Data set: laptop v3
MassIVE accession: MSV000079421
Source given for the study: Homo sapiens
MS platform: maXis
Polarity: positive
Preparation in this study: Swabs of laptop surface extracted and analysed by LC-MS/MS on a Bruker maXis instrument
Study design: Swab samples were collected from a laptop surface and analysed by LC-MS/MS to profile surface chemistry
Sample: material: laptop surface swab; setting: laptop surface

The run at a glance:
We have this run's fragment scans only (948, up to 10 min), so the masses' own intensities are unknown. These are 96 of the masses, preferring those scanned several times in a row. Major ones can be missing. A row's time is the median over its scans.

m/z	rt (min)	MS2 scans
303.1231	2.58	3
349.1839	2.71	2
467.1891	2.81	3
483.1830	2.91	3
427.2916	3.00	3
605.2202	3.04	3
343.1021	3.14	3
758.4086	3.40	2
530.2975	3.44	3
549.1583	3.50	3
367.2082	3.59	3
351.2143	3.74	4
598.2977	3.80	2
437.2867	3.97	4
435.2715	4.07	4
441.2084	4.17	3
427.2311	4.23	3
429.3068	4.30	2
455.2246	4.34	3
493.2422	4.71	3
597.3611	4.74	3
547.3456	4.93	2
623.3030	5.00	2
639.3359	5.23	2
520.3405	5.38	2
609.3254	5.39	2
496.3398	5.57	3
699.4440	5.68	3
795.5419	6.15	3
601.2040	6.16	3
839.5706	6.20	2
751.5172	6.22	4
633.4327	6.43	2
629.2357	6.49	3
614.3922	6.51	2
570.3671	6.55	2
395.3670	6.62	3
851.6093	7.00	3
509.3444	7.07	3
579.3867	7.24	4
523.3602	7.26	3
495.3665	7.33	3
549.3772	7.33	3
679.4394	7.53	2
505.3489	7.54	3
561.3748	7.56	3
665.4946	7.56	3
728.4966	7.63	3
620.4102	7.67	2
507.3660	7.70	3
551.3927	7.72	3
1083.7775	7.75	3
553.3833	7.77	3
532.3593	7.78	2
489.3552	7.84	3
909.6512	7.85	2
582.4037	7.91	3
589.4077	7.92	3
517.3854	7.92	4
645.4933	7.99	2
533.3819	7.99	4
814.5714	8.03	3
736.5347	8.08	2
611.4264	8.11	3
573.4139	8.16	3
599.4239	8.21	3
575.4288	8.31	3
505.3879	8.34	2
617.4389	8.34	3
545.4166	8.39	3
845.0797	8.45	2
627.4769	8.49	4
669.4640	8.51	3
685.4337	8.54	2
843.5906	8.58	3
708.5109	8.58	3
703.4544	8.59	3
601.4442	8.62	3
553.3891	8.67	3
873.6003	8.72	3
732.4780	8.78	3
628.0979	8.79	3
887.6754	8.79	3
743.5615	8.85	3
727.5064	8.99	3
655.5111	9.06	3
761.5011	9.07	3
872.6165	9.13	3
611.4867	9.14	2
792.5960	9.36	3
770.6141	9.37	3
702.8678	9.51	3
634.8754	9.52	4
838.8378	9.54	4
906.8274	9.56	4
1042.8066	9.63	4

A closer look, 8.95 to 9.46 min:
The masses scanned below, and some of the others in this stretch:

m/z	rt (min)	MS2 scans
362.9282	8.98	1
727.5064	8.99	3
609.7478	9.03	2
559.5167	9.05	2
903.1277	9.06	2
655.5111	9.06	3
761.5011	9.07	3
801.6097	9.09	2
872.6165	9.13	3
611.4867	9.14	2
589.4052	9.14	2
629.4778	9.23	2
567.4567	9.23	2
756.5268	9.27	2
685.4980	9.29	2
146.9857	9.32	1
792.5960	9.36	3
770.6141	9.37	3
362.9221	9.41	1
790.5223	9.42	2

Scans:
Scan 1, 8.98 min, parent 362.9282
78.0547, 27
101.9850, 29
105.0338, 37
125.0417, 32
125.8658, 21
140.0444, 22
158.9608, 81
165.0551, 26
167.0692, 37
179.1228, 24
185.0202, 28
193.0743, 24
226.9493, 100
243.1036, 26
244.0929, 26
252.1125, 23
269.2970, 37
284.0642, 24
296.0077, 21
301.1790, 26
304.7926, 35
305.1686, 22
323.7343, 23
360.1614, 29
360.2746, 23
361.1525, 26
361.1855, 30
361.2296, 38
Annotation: Low-mass fragments fit 140.0444 C5H6N3O2+, 78.0547 C2H8NO2+. No confident formula. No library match.

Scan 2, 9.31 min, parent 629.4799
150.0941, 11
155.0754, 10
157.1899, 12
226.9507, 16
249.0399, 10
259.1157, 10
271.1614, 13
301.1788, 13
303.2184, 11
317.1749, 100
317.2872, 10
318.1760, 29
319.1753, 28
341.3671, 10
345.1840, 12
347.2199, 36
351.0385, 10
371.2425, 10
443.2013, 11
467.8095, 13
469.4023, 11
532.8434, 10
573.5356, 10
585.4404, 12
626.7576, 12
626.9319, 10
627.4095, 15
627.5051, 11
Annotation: Tentative composition C39H65O6+. This scan alone may not settle the call.

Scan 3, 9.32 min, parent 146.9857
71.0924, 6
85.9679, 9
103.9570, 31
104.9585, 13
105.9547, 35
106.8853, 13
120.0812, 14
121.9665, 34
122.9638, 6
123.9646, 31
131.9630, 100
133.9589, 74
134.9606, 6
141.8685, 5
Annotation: Reads as inorganic or metal-containing ion. (p = 0.80)

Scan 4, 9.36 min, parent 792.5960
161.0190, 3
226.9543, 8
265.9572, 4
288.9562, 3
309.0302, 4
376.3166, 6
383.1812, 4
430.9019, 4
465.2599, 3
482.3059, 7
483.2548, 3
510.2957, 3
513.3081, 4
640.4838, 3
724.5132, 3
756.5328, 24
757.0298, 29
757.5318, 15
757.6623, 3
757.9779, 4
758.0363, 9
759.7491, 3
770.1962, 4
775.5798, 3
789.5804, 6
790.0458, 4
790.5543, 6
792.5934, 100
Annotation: Tentative composition C44H83NNaO9+. Another ion of the same compound would help confirm this.

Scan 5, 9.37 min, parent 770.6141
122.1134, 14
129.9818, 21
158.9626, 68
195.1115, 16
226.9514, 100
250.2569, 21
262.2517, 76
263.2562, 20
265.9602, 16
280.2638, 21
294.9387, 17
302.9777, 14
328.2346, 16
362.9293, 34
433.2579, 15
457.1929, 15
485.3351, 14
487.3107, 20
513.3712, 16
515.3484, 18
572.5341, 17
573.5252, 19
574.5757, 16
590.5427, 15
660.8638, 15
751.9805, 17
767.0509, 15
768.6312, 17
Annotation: Ion C44H84NO9+, likely [M+H]+ of C44H83NO9; structure open. Some main peaks are unassigned, so the spectrum may be mixed.

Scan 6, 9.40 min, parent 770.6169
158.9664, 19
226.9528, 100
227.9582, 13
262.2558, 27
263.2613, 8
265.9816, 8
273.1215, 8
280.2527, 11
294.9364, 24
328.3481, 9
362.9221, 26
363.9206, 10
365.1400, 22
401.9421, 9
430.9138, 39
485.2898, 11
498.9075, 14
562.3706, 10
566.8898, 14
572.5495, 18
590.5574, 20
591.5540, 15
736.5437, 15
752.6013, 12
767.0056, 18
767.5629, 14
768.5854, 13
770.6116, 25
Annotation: Tentative composition C44H84NO9+. Some main peaks are unassigned, so the spectrum may be mixed.

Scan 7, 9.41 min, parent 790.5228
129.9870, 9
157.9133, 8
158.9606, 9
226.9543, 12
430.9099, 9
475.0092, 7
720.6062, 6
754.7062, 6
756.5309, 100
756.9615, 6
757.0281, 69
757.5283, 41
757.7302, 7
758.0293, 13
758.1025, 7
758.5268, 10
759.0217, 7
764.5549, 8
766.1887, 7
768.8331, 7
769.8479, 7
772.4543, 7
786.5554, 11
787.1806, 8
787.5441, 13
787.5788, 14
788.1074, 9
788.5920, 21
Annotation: Tentative composition C41H77NO11P+.

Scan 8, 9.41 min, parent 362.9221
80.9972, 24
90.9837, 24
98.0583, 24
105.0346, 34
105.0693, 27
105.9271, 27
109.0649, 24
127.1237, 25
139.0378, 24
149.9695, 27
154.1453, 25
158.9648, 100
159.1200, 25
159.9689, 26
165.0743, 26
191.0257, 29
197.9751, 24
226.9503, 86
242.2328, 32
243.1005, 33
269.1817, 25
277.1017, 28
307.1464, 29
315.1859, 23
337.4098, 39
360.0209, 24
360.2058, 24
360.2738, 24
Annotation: Low-mass fragments fit 127.1237 C7H15N2+, 105.0693 C8H9+. No confident formula. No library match.

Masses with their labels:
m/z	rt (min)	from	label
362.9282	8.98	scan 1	unknown
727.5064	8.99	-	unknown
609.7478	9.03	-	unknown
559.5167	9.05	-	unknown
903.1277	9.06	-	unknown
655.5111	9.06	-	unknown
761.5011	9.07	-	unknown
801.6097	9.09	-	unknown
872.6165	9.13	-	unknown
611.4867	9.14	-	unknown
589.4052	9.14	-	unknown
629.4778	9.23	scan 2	tentatively C39H65O6+
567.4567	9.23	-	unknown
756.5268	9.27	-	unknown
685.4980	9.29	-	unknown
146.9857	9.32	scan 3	probably an inorganic or metal-containing ion
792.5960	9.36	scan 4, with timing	probably [M+Na]+ of the molecule that gives 770.6141 (C44H83NO9)
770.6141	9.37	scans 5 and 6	probably C44H83NO9 [M+H]+ (the spectrum may be mixed)
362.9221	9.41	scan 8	unknown
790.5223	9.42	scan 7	tentatively C41H77NO11P+

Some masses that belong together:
- At 9.37 min, 2 masses probably come from one molecule, C44H83NO9: 770.6141 [M+H]+ and 792.5960 [M+Na]+.